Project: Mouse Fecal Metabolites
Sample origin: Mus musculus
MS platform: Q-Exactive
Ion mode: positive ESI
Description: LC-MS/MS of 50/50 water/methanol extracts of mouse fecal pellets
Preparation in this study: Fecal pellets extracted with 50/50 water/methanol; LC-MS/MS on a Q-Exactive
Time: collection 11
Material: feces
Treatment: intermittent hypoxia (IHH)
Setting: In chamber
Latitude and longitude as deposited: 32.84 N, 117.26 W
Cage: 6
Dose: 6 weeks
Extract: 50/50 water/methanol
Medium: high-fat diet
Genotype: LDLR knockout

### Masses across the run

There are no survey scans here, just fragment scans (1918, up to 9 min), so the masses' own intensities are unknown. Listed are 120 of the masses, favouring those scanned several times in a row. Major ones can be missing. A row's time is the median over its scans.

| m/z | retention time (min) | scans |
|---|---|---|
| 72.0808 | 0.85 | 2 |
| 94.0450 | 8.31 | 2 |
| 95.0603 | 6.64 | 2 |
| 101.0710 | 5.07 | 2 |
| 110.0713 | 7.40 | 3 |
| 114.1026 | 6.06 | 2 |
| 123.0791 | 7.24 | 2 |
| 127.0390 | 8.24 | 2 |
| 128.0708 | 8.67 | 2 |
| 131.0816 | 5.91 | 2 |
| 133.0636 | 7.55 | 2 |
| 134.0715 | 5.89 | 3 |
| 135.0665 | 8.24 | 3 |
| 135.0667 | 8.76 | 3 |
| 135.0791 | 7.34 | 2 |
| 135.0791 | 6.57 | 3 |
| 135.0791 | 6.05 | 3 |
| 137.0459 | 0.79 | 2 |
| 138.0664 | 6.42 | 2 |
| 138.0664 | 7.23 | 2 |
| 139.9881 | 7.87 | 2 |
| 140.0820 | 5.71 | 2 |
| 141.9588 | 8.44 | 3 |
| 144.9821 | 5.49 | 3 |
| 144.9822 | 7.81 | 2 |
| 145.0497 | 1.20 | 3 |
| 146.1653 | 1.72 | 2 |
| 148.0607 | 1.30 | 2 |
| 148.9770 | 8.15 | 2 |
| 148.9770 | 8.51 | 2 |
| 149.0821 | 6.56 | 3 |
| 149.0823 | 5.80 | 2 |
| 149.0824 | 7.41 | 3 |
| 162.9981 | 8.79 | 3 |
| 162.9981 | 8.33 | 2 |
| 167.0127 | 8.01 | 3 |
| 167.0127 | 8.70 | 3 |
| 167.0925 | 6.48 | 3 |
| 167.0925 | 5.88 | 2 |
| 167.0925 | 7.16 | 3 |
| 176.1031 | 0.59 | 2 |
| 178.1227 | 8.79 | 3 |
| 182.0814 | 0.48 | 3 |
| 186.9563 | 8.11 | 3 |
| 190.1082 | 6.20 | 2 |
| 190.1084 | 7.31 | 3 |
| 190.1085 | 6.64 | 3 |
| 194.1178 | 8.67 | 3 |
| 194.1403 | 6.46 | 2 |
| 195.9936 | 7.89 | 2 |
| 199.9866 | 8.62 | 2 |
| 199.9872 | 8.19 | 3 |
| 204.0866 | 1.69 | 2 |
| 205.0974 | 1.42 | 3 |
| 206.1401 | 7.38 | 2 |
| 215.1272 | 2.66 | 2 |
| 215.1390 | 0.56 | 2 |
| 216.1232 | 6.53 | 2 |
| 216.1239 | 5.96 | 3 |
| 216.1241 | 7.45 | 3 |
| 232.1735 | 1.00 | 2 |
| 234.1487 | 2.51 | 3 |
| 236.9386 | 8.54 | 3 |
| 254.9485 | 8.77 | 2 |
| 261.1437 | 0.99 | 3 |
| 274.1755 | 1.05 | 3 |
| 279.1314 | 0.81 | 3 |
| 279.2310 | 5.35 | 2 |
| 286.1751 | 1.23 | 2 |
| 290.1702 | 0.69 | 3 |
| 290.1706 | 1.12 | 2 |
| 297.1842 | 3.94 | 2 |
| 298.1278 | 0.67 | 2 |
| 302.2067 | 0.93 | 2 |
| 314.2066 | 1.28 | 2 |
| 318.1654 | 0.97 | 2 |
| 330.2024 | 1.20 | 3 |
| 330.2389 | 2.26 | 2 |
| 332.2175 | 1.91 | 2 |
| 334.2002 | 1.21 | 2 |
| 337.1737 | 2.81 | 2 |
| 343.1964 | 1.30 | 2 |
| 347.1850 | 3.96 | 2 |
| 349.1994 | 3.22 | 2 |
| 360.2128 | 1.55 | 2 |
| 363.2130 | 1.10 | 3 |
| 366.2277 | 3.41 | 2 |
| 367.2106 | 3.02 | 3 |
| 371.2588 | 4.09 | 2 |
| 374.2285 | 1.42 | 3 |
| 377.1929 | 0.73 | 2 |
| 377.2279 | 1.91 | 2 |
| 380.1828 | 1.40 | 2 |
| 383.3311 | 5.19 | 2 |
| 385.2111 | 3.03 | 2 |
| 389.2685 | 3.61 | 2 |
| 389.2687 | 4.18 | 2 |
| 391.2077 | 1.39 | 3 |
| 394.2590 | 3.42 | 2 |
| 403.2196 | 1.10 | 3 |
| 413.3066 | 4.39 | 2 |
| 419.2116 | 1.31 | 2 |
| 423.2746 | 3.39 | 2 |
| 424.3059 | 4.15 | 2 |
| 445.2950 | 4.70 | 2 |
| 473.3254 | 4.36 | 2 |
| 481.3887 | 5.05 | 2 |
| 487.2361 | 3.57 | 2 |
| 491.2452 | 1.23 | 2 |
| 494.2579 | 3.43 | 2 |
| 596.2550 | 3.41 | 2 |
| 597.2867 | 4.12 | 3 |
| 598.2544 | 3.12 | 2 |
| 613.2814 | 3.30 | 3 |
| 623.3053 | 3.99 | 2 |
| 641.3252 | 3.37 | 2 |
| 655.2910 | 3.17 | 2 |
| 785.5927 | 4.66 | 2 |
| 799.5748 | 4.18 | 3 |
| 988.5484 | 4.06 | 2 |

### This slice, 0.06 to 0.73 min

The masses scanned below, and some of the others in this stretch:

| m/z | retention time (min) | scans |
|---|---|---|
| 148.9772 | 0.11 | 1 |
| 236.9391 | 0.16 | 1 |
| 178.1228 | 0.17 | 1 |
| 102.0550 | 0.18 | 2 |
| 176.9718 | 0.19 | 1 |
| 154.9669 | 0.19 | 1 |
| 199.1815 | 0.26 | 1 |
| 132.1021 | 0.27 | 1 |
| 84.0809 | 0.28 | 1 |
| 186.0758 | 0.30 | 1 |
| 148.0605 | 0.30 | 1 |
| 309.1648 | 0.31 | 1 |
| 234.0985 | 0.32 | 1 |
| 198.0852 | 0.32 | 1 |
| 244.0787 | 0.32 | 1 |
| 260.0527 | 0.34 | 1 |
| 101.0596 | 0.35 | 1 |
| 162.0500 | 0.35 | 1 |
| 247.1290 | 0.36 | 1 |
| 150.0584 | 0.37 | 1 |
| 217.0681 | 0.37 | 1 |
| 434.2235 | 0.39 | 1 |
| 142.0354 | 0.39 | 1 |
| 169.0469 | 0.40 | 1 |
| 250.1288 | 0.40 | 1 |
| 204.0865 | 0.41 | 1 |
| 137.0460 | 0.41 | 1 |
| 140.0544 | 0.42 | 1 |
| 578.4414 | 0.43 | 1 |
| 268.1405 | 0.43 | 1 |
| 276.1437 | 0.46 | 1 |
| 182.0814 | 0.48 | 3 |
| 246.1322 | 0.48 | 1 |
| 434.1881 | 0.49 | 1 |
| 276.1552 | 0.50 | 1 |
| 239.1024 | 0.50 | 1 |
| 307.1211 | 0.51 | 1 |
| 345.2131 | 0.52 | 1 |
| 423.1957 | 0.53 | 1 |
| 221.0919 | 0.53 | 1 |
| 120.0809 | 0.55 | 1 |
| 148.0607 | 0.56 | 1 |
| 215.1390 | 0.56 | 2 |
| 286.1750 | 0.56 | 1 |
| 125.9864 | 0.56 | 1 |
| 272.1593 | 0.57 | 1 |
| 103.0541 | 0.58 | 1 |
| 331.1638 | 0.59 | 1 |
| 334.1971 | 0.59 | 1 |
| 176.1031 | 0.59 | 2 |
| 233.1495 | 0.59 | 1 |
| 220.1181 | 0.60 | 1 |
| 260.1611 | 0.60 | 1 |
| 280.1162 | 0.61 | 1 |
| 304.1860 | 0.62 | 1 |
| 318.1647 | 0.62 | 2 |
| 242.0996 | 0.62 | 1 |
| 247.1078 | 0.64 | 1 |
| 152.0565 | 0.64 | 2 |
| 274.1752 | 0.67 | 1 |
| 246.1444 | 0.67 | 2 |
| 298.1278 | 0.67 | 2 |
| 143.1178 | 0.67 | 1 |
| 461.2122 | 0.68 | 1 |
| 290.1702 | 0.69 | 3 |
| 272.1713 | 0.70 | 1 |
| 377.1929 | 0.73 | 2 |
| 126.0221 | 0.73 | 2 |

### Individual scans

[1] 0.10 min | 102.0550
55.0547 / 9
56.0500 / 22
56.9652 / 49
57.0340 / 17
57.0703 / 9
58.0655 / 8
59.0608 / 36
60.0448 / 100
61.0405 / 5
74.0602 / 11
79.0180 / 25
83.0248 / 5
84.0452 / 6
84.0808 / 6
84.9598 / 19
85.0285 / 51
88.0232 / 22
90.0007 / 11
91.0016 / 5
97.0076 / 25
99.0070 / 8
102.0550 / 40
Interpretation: The ion is C4H8NO2+.
Peak formulas, by exact mass: 102.0550 C4H8NO2+ precursor; 85.0285 C4H5O2+ loss of NH3; 84.0452 C4H6NO+ loss of H2O; 74.0602 C3H8NO+ loss of CO; 60.0448 C2H6NO+ loss of C2H2O; 58.0655 C3H8N+ loss of CO2; 57.0340 C3H5O+ loss of CH3NO; 56.0500 C3H6N+ loss of CH2O2

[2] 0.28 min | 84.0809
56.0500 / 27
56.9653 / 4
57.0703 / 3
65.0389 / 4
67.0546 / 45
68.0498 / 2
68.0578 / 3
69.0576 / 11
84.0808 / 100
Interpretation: The ion is C5H10N+.
Peak formulas, by exact mass: 84.0808 C5H10N+ precursor; 68.0498 C4H6N+ loss of CH4; 67.0546 C5H7+ loss of NH3; 57.0703 C4H9+ loss of HCN; 56.0500 C3H6N+ loss of C2H4

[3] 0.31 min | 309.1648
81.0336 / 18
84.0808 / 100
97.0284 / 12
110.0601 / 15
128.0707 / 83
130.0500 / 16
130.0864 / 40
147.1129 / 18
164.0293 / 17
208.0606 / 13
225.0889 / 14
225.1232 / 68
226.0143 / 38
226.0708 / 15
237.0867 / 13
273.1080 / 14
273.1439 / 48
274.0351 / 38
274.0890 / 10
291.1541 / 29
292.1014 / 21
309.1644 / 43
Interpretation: C12H24N2O7, [M+H]+: fructosyl-lysine or an isomer (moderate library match). NC(CCCCNCC(=O)C(O)C(O)C(O)CO)C(=O)O. Class: Carboxylic acids and derivatives.
Peak formulas, by exact mass: 309.1644 C12H25N2O7+ precursor; 291.1541 C12H23N2O6+ loss of H2O; 273.1439 C12H21N2O5+ loss of 2 H2O; 225.1232 C11H17N2O3+; 147.1129 C6H15N2O2+; 130.0864 C6H12NO2+; 128.0707 C6H10NO2+; 110.0601 C6H8NO+; 84.0808 C5H10N+; 81.0336 C5H5O+

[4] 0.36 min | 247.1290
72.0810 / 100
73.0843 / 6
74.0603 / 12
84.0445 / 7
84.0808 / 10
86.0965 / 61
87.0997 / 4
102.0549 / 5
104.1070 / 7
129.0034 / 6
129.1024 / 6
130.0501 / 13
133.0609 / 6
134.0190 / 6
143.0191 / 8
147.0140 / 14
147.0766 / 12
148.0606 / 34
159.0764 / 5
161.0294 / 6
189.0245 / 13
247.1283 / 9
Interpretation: Likely formula C10H18N2O5 ([M+H]+, ion C10H19N2O5+). Class: Carboxylic acids and derivatives.
Candidates for C10H18N2O5 [M+H]+, with the chance of each: Val-Glu, CC(C)C(N)C(=O)NC(CCC(=O)O)C(=O)O: 17%; none of these: 83%
Peak formulas, by exact mass: 247.1283 C10H19N2O5+ precursor; 159.0764 C6H11N2O3+ loss of C4H8O2; 148.0606 C5H10NO4+ loss of C5H9NO; 147.0766 C5H11N2O3+; 133.0609 C4H9N2O3+; 130.0501 C5H8NO3+; 129.1024 C6H13N2O+; 104.1070 C5H14NO+; 102.0549 C4H8NO2+; 86.0965 C5H12N+; 84.0808 C5H10N+; 84.0445 C4H6NO+; 74.0603 C3H8NO+; 72.0810 C4H10N+

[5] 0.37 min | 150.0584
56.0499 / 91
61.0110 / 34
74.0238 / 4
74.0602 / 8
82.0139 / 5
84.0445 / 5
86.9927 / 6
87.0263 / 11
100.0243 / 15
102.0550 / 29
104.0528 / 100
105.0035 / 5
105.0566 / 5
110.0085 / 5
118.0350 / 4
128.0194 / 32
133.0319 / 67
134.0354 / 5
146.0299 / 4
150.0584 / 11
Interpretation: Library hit: Methionine; C5H11NO2S; [M+H]+; CSCCC(N)C(=O)O. Belongs to Organic acids and derivatives > Carboxylic acids and derivatives.
Peak formulas, by exact mass: 150.0584 C5H12NO2S+ precursor; 133.0319 C5H9O2S+ loss of NH3; 104.0528 C4H10NS+ loss of CH2O2; 102.0550 C4H8NO2+ loss of CH4S; 87.0263 C4H7S+ loss of CH5NO2; 84.0445 C4H6NO+; 74.0602 C3H8NO+ loss of C2H4OS; 74.0238 C2H4NO2+ loss of C3H8S; 61.0110 C2H5S+ loss of C3H7NO2; 56.0499 C3H6N+ loss of C2H6O2S

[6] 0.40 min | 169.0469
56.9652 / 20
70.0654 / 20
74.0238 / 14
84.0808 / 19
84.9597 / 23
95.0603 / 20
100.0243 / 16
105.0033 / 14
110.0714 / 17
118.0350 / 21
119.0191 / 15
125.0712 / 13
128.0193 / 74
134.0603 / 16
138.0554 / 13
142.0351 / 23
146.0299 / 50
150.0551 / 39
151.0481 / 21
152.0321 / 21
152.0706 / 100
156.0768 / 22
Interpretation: Precursor loses HCN to 142.0351. Small ions: 95.0603 C5H7N2+, 74.0238 C2H4NO2+. No formula scored well. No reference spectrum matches.

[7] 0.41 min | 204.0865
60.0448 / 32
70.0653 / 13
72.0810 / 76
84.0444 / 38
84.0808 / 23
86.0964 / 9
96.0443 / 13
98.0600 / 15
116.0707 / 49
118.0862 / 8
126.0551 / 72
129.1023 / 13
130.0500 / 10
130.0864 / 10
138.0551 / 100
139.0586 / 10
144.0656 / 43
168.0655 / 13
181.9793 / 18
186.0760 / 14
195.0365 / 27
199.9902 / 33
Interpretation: Likely N-acetylglucosamine, CC(=O)NC1C(O)OC(CO)C(O)C1O or a close isomer (C8H15NO6, [M+H-H2O]+). Class: Organooxygen compounds.
Candidates for C8H15NO6 [M+H-H2O]+, with the chance of each: N-acetylglucosamine, CC(=O)NC1C(O)OC(CO)C(O)C1O: 42%; N-Acetyl-D-Mannosamine, CC(=O)NC(C=O)C(O)C(O)C(O)CO: 5%; CC(=O)NC1C(O)C(O)OC(CO)C1O: 4%; none of these: 49%
Peak formulas, by exact mass: 186.0760 C8H12NO4+ loss of H2O; 168.0655 C8H10NO3+ loss of 2 H2O; 144.0656 C6H10NO3+ loss of C2H4O2; 138.0551 C7H8NO2+; 130.0864 C6H12NO2+ loss of C2H2O3; 130.0500 C5H8NO3+ loss of C3H6O2; 126.0551 C6H8NO2+ loss of C2H6O3; 118.0862 C5H12NO2+ loss of C3H2O3; 116.0707 C5H10NO2+ loss of C3H4O3; 98.0600 C5H8NO+; 96.0443 C5H6NO+; 86.0964 C5H12N+; 84.0808 C5H10N+; 84.0444 C4H6NO+; 72.0810 C4H10N+; 70.0653 C4H8N+; 60.0448 C2H6NO+

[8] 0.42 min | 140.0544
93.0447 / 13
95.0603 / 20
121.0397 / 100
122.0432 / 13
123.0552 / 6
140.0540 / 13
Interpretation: Tentatively Urocanic acid, O=C(O)C=Cc1cnc[nH]1 (C6H6N2O2, [M+H]+). The selected precursor is its M+1 isotope peak.

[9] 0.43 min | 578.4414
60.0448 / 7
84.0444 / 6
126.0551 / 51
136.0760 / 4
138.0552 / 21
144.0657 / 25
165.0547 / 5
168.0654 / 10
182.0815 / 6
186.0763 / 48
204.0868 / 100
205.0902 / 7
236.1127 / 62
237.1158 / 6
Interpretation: Ranked ion formulas (unconfirmed): C34H60NO6+, score 0.63. If C34H60NO6+: peaks explained: 236.1127 C9H18NO6+, 204.0868 C8H14NO5+, 186.0763 C8H12NO4+, 182.0815 C9H12NO3+, 168.0654 C8H10NO3+, 165.0547 C9H9O3+. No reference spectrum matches.

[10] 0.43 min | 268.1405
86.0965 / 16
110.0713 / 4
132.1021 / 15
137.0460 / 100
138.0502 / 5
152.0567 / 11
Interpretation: Best ion formula, uncertain: C10H22NO7+. Another ion of the same compound would help confirm this.

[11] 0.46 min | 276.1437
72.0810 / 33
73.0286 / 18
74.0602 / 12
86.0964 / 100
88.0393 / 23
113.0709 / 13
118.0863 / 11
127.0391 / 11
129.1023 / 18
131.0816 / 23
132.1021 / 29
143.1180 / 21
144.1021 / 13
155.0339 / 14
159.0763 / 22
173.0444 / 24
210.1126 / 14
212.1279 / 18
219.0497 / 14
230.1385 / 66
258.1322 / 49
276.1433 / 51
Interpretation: The ion is C12H22NO6+.
Peak formulas, by exact mass: 276.1433 C12H22NO6+ precursor; 258.1322 C12H20NO5+ loss of H2O; 230.1385 C11H20NO4+ loss of CH2O2; 212.1279 C11H18NO3+ loss of CH2O2 + H2O; 210.1126 C11H16NO3+; 173.0444 C7H9O5+; 144.1021 C7H14NO2+; 132.1021 C6H14NO2+; 127.0391 C6H7O3+; 118.0863 C5H12NO2+; 88.0393 C3H6NO2+; 86.0964 C5H12N+; 74.0602 C3H8NO+; 73.0286 C3H5O2+; 72.0810 C4H10N+

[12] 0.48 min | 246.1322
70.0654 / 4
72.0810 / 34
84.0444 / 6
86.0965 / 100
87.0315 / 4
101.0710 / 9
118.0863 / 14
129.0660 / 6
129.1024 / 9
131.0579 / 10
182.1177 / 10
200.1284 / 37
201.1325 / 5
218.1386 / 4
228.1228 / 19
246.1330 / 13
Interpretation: Likely formula C11H19NO5 ([M+H]+, ion C11H20NO5+). Class: Carboxylic acids and derivatives.
Peak formulas, by exact mass: 246.1330 C11H20NO5+ precursor; 228.1228 C11H18NO4+ loss of H2O; 218.1386 C10H20NO4+ loss of CO; 200.1284 C10H18NO3+ loss of CH2O2; 182.1177 C10H16NO2+ loss of CH2O2 + H2O; 118.0863 C5H12NO2+; 86.0965 C5H12N+; 84.0444 C4H6NO+; 72.0810 C4H10N+; 70.0654 C4H8N+

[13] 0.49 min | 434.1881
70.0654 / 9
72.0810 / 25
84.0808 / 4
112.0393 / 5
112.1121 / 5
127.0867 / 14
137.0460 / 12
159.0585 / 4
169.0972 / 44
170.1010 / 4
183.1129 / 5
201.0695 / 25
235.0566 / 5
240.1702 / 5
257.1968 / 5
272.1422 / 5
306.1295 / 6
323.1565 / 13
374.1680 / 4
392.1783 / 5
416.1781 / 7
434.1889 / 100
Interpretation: Likely formula C17H31N5O4S2 ([M+H]+, ion C17H32N5O4S2+). Class: Carboxylic acids and derivatives.
Peak formulas, by exact mass: 434.1889 C17H32N5O4S2+ precursor; 416.1781 C17H30N5O3S2+ loss of H2O; 392.1783 C15H30N5O3S2+ loss of C2H2O; 374.1680 C15H28N5O2S2+ loss of C2H4O2; 323.1565 C12H27N4O2S2+; 306.1295 C12H24N3O2S2+; 272.1422 C12H22N3O2S+; 257.1968 C12H25N4O2+; 240.1702 C12H22N3O2+; 183.1129 C9H15N2O2+; 169.0972 C8H13N2O2+; 159.0585 C6H11N2OS+; 127.0867 C6H11N2O+; 112.1121 C7H14N+; 112.0393 C5H6NO2+; 84.0808 C5H10N+; 72.0810 C4H10N+; 70.0654 C4H8N+

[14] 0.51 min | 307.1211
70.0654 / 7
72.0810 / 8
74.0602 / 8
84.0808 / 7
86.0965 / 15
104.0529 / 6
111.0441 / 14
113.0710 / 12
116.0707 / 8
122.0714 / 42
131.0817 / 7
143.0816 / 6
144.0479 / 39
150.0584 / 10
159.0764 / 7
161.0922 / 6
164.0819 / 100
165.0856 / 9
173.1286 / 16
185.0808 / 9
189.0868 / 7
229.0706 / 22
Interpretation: Likely formula C14H19N4O2S ([M]+, ion C14H19N4O2S+). Class: Diazines.
Candidates for C14H19N4O2S [M]+, with the chance of each: CC(=O)Nc1nc(C)ncc1C[n+]1csc(CCO)c1C (in silico): 20%; CC(=O)OCCc1sc[n+](Cc2cnc(C)nc2N)c1C: 7%; none of these: 73%
Peak formulas, by exact mass: 229.0706 C11H9N4O2+; 164.0819 C8H10N3O+; 150.0584 C5H12NO2S+; 144.0479 C6H10NOS+; 143.0816 C6H11N2O2+; 131.0817 C5H11N2O2+; 122.0714 C6H8N3+; 116.0707 C5H10NO2+; 113.0710 C5H9N2O+; 111.0441 C6H7O2+; 104.0529 C4H10NS+; 86.0965 C5H12N+; 84.0808 C5H10N+; 74.0602 C3H8NO+; 72.0810 C4H10N+; 70.0654 C4H8N+

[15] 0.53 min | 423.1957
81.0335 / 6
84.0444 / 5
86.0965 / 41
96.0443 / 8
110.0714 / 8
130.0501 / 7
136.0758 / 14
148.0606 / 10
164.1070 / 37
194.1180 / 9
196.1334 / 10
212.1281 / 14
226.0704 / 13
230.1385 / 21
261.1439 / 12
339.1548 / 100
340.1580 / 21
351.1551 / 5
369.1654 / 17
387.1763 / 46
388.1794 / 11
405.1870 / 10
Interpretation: Likely formula C17H30N2O10 ([M+H]+, ion C17H31N2O10+). Class: Carboxylic acids and derivatives.
Candidates for C17H30N2O10 [M+H]+, with the chance of each: CC(C)CC(NCC(=O)C(O)C(O)C(O)CO)C(=O)NC(CCC(=O)O)C(=O)O (in silico): 14%; N-Fructosyl isoleucylglutamate, CCC(C)C(NCC1(O)OCC(O)C(O)C1O)C(=O)NC(CCC(=O)O)C(=O)O: 5%; CCC(C)C(NCC(=O)C(O)C(O)C(O)CO)C(=O)NC(CCC(=O)O)C(=O)O (in silico): 3%; none of these: 78%
Peak formulas, by exact mass: 405.1870 C17H29N2O9+ loss of H2O; 387.1763 C17H27N2O8+ loss of 2 H2O; 369.1654 C17H25N2O7+ loss of 3 H2O; 351.1551 C17H23N2O6+; 339.1548 C16H23N2O6+; 261.1439 C11H21N2O5+; 230.1385 C11H20NO4+; 226.0704 C10H12NO5+; 212.1281 C11H18NO3+; 196.1334 C11H18NO2+; 194.1180 C11H16NO2+; 164.1070 C10H14NO+; 148.0606 C5H10NO4+; 136.0758 C8H10NO+; 130.0501 C5H8NO3+; 96.0443 C5H6NO+; 86.0965 C5H12N+; 84.0444 C4H6NO+; 81.0335 C5H5O+

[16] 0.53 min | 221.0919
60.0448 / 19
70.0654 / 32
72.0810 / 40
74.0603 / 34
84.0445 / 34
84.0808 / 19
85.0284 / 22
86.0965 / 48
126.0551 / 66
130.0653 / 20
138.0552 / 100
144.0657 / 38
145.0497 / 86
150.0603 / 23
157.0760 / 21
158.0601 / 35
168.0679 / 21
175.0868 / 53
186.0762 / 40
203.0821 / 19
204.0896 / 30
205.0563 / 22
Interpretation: Likely formula C11H12N2O3 ([M+H]+, ion C11H13N2O3+). A better scan would help confirm this.
Peak formulas, by exact mass: 204.0896 C11H12N2O2+•; 203.0821 C11H11N2O2+ loss of H2O; 175.0868 C10H11N2O+ loss of CH2O2; 168.0679 C11H8N2+•; 158.0601 C10H8NO+ loss of CH5NO2; 157.0760 C10H9N2+ loss of CH2O2 + H2O; 144.0657 C6H10NO3+ loss of C5H3N; 138.0552 C7H8NO2+ loss of C4H5NO; 130.0653 C9H8N+ loss of C2H5NO3; 126.0551 C6H8NO2+ loss of C5H5NO; 85.0284 C4H5O2+; 84.0808 C5H10N+; 84.0445 C4H6NO+; 74.0603 C3H8NO+; 70.0654 C4H8N+; 60.0448 C2H6NO+

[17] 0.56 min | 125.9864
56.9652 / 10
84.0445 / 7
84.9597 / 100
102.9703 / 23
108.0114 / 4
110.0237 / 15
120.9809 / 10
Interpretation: Likely calcium adduct ion: CaC3H4NO2+.

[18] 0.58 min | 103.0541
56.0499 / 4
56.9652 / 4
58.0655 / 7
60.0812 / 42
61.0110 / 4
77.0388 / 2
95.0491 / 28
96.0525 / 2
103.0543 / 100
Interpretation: The ion is C8H7+. A better scan would help confirm this.

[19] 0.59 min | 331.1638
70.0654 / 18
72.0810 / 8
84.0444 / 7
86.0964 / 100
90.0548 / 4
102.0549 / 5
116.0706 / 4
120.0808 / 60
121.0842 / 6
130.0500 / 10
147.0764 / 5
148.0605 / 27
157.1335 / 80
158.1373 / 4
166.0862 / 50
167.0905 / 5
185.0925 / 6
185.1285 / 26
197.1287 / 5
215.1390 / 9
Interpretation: Best ion formula, uncertain: C18H23N2O4+. Class: Carboxylic acids and derivatives.
Peak formulas, by exact mass: 215.1390 C10H19N2O3+; 197.1287 C10H17N2O2+; 185.1285 C9H17N2O2+; 185.0925 C8H13N2O3+; 166.0862 C9H12NO2+; 157.1335 C8H17N2O+; 148.0605 C5H10NO4+; 147.0764 C5H11N2O3+; 130.0500 C5H8NO3+; 120.0808 C8H10N+; 116.0706 C5H10NO2+; 102.0549 C4H8NO2+; 90.0548 C3H8NO2+; 86.0964 C5H12N+; 84.0444 C4H6NO+; 72.0810 C4H10N+; 70.0654 C4H8N+

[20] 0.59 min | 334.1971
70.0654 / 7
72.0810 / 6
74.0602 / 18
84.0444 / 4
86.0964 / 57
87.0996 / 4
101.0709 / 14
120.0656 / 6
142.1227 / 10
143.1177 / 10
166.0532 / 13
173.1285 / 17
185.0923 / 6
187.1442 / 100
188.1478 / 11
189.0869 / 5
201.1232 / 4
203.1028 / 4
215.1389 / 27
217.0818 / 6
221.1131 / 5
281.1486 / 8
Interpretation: Likely formula C14H27N3O6 ([M+H]+, ion C14H28N3O6+). Class: Polypeptides.
Candidates for C14H27N3O6 [M+H]+, with the chance of each: Thr-Leu-Thr, CC(C)CC(NC(=O)C(N)C(C)O)C(=O)NC(C(=O)O)C(C)O: 19%; Thr-Ile-Thr, CCC(C)C(NC(=O)C(N)C(C)O)C(=O)NC(C(=O)O)C(C)O: 11%; none of these: 70%
Peak formulas, by exact mass: 281.1486 C14H21N2O4+ loss of 2 H2O + NH3; 221.1131 C8H17N2O5+; 217.0818 C8H13N2O5+; 215.1389 C10H19N2O3+; 203.1028 C8H15N2O4+; 201.1232 C9H17N2O3+; 189.0869 C7H13N2O4+; 187.1442 C9H19N2O2+; 185.0923 C8H13N2O3+; 173.1285 C8H17N2O2+; 166.0532 C11H6N2+•; 143.1177 C7H15N2O+; 142.1227 C8H16NO+; 120.0656 C4H10NO3+; 101.0709 C4H9N2O+; 86.0964 C5H12N+; 84.0444 C4H6NO+; 74.0602 C3H8NO+; 72.0810 C4H10N+; 70.0654 C4H8N+

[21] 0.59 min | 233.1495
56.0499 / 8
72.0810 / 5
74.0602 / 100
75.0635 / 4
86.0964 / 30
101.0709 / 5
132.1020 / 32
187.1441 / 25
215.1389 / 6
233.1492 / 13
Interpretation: Likely formula C10H20N2O4 ([M+H]+, ion C10H21N2O4+). Class: Carboxylic acids and derivatives.
Peak formulas, by exact mass: 233.1492 C10H21N2O4+ precursor; 215.1389 C10H19N2O3+ loss of H2O; 187.1441 C9H19N2O2+ loss of CH2O2; 132.1020 C6H14NO2+; 101.0709 C4H9N2O+; 86.0964 C5H12N+; 74.0602 C3H8NO+; 72.0810 C4H10N+; 56.0499 C3H6N+

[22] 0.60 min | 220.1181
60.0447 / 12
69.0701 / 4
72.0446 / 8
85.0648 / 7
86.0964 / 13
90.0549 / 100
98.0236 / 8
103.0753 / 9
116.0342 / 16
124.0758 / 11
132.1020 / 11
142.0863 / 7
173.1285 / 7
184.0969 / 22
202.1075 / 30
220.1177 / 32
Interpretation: Level 2: pantothenic acid | C9H17NO5 | [M+H]+ | CC(C)(CO)C(O)C(=O)NCCC(=O)O. Compound class: Organic oxygen compounds / Organooxygen compounds.
Peak formulas, by exact mass: 220.1177 C9H18NO5+ precursor; 202.1075 C9H16NO4+ loss of H2O; 184.0969 C9H14NO3+ loss of 2 H2O; 142.0863 C7H12NO2+ loss of C2H6O3; 124.0758 C7H10NO+; 116.0342 C4H6NO3+; 103.0753 C5H11O2+; 98.0236 C4H4NO2+; 90.0549 C3H8NO2+; 86.0964 C5H12N+; 85.0648 C5H9O+; 72.0446 C3H6NO+; 69.0701 C5H9+

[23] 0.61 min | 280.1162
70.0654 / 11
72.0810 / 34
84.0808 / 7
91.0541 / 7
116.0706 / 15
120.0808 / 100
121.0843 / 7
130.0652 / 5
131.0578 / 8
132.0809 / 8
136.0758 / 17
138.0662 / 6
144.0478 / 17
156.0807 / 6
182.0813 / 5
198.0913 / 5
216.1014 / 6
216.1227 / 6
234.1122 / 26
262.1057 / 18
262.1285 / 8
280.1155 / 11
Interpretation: Best ion formula, uncertain: C14H18NO5+.
Peak formulas, by exact mass: 280.1155 C14H18NO5+ precursor; 262.1057 C14H16NO4+ loss of H2O; 234.1122 C13H16NO3+ loss of CH2O2; 216.1014 C13H14NO2+ loss of CH2O2 + H2O; 198.0913 C13H12NO+; 182.0813 C9H12NO3+ loss of C5H6O2; 156.0807 C11H10N+; 136.0758 C8H10NO+; 132.0809 C9H10N+; 130.0652 C9H8N+; 120.0808 C8H10N+; 116.0706 C5H10NO2+; 91.0541 C7H7+; 84.0808 C5H10N+; 72.0810 C4H10N+; 70.0654 C4H8N+

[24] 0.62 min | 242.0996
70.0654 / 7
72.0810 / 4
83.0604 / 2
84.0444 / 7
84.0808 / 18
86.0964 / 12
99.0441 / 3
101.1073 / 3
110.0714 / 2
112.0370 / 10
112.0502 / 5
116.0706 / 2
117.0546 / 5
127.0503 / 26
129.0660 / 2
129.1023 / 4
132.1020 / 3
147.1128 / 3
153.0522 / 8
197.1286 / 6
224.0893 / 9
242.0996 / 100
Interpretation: Elutes with scan 22, and the two masses fit one molecule, C9H17NO5, as [M+H]+ there and [M+Na]+ here. That would make the ion C9H17NNaO5+.
Peak formulas, by exact mass: 242.0996 C9H17NNaO5+ precursor; 224.0893 C9H15NNaO4+ loss of H2O; 153.0522 C6H10NaO3+ loss of C3H7NO2; 132.1020 C6H14NO2+; 117.0546 C5H9O3+; 116.0706 C5H10NO2+; 112.0370 C3H7NNaO2+; 99.0441 C5H7O2+; 86.0964 C5H12N+; 84.0808 C5H10N+; 84.0444 C4H6NO+; 72.0810 C4H10N+; 70.0654 C4H8N+

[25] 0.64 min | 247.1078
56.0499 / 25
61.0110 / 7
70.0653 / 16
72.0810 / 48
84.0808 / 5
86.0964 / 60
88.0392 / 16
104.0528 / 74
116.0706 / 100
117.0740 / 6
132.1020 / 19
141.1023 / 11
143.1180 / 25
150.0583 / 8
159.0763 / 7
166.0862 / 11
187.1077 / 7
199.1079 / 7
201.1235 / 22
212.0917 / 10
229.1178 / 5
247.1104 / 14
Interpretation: Small ions: 88.0392 C3H6NO2+, 72.0810 C4H10N+, 70.0653 C4H8N+, 56.0499 C3H6N+. No formula scored well. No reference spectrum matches.

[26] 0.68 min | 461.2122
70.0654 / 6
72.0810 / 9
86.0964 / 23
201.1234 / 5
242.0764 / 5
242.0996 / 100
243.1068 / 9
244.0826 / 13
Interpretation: Comes out with scan 22, and together they fit one molecule, C9H17NO5, as [M+H]+ there and [2M+Na]+ here. The ion is then C18H34N2NaO10+.
Peak formulas, by exact mass: 244.0826 C10H14NO6+; 243.1068 C8H19O8+; 242.0996 C9H17NNaO5+; 201.1234 C9H17N2O3+; 86.0964 C5H12N+; 72.0810 C4H10N+; 70.0654 C4H8N+

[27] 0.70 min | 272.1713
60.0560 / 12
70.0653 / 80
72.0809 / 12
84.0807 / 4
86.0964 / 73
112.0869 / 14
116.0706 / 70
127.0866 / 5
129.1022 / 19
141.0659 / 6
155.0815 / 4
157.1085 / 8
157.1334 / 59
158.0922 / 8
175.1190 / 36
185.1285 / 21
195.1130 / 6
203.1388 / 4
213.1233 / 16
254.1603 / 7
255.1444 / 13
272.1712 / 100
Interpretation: The ion is C11H22N5O3+. Class: Carboxylic acids and derivatives.
Peak formulas, by exact mass: 272.1712 C11H22N5O3+ precursor; 255.1444 C11H19N4O3+ loss of NH3; 254.1603 C11H20N5O2+ loss of H2O; 213.1233 C10H17N2O3+ loss of CH5N3; 203.1388 C9H19N2O3+ loss of C2H3N3; 195.1130 C10H15N2O2+ loss of CH7N3O; 185.1285 C9H17N2O2+ loss of C2H5N3O; 175.1190 C6H15N4O2+ loss of C5H7NO; 158.0922 C6H12N3O2+; 157.1334 C8H17N2O+; 157.1085 C6H13N4O+; 155.0815 C7H11N2O2+; 141.0659 C6H9N2O2+; 129.1022 C6H13N2O+; 127.0866 C6H11N2O+; 116.0706 C5H10NO2+; 112.0869 C5H10N3+; 86.0964 C5H12N+; 84.0807 C5H10N+; 72.0809 C4H10N+; 70.0653 C4H8N+

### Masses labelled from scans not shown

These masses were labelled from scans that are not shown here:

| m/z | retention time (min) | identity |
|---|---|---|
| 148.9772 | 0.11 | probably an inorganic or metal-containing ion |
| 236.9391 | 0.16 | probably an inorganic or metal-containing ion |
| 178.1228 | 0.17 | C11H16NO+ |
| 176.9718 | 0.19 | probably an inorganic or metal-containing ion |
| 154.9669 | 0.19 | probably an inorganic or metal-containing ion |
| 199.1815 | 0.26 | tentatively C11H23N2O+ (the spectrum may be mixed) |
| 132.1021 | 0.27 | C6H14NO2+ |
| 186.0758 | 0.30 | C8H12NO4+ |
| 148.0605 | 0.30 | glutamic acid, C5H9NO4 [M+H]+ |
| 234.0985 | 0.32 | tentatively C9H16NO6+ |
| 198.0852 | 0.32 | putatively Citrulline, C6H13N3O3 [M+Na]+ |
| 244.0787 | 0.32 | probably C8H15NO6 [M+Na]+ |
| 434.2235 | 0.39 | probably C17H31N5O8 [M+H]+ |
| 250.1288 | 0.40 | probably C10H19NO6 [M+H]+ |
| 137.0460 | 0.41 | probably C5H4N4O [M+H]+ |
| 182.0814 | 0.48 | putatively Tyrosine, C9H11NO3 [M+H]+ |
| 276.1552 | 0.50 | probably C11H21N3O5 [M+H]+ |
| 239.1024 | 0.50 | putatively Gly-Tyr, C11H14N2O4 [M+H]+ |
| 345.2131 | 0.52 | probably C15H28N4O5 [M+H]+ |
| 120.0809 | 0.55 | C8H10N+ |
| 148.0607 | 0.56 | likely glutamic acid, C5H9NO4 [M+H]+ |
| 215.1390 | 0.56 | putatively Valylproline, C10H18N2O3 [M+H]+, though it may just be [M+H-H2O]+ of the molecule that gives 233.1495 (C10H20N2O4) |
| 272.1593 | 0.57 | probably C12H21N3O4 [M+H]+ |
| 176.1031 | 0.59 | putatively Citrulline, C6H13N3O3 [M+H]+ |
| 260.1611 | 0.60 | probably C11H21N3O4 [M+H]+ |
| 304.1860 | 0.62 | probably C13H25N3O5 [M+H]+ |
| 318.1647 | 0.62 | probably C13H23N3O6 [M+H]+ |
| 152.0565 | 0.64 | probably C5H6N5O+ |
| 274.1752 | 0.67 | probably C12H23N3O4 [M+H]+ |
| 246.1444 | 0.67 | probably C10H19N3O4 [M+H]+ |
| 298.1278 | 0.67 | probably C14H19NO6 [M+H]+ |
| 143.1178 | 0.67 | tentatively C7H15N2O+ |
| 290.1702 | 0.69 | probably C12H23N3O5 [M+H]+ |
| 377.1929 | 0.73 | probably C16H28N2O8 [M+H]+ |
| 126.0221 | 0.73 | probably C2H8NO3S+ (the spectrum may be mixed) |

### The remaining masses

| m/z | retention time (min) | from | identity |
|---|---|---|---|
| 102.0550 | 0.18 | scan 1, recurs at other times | C4H8NO2+ (perhaps background, or a peak's tail) |
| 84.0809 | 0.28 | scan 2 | C5H10N+ |
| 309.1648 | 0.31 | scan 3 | tentatively fructosyl-lysine or an isomer, C12H24N2O7 [M+H]+ |
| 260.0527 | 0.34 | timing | probably [M+K]+ of the molecule that gives 244.0787 (C8H15NO6) |
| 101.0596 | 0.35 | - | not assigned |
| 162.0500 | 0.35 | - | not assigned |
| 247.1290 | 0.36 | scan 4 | probably C10H18N2O5 [M+H]+ |
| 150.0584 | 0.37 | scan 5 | putatively Methionine, C5H11NO2S [M+H]+ |
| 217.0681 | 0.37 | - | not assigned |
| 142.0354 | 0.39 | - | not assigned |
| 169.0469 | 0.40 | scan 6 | not assigned |
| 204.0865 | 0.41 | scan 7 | likely N-acetylglucosamine or an isomer, C8H15NO6 [M+H-H2O]+ |
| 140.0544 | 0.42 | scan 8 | perhaps an isotope peak of C6H7N2O2+ |
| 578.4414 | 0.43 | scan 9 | not assigned |
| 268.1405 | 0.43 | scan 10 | tentatively C10H22NO7+ |
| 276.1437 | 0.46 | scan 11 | C12H22NO6+ |
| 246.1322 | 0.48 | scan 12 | probably C11H19NO5 [M+H]+ |
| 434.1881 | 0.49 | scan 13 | probably C17H31N5O4S2 [M+H]+ |
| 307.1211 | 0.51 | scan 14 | probably C14H19N4O2S [M]+ |
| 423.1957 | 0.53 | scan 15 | probably C17H30N2O10 [M+H]+ |
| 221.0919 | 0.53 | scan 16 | probably C11H12N2O3 [M+H]+ |
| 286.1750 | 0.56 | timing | probably [M+H-H2O]+ of the molecule that gives 304.1860 (C13H25N3O5) |
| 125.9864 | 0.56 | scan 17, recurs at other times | probably a calcium adduct ion (perhaps background, or a peak's tail) |
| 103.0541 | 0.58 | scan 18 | probably C8H7+ |
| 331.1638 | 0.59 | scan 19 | tentatively C18H23N2O4+ |
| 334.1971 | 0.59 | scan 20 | probably C14H27N3O6 [M+H]+ |
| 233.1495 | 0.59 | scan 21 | probably C10H20N2O4 [M+H]+ |
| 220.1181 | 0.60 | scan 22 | putatively pantothenic acid, C9H17NO5 [M+H]+ |
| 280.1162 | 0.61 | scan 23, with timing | probably [M+H-H2O]+ of the molecule that gives 298.1278 (C14H19NO6) |
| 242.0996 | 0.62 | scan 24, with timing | probably [M+Na]+ of the molecule that gives 220.1181 (putatively pantothenic acid) |
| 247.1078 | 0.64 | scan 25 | not assigned |
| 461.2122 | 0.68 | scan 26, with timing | probably [2M+Na]+ of the molecule that gives 220.1181 (putatively pantothenic acid) |
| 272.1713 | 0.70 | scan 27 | C11H22N5O3+ |

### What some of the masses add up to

- At 0.32 min, 2 masses probably come from one molecule, C8H15NO6: 244.0787 [M+Na]+ and 260.0527 [M+K]+.
- At 0.60 min, 3 masses probably come from one molecule, putatively pantothenic acid (C9H17NO5): 220.1181 [M+H]+, 242.0996 [M+Na]+ and 461.2122 [2M+Na]+.
- At 0.62 min, 2 masses probably come from one molecule, C13H25N3O5: 304.1860 [M+H]+ and 286.1750 [M+H-H2O]+.
- At 0.67 min, 2 masses probably come from one molecule, C14H19NO6: 298.1278 [M+H]+ and 280.1162 [M+H-H2O]+.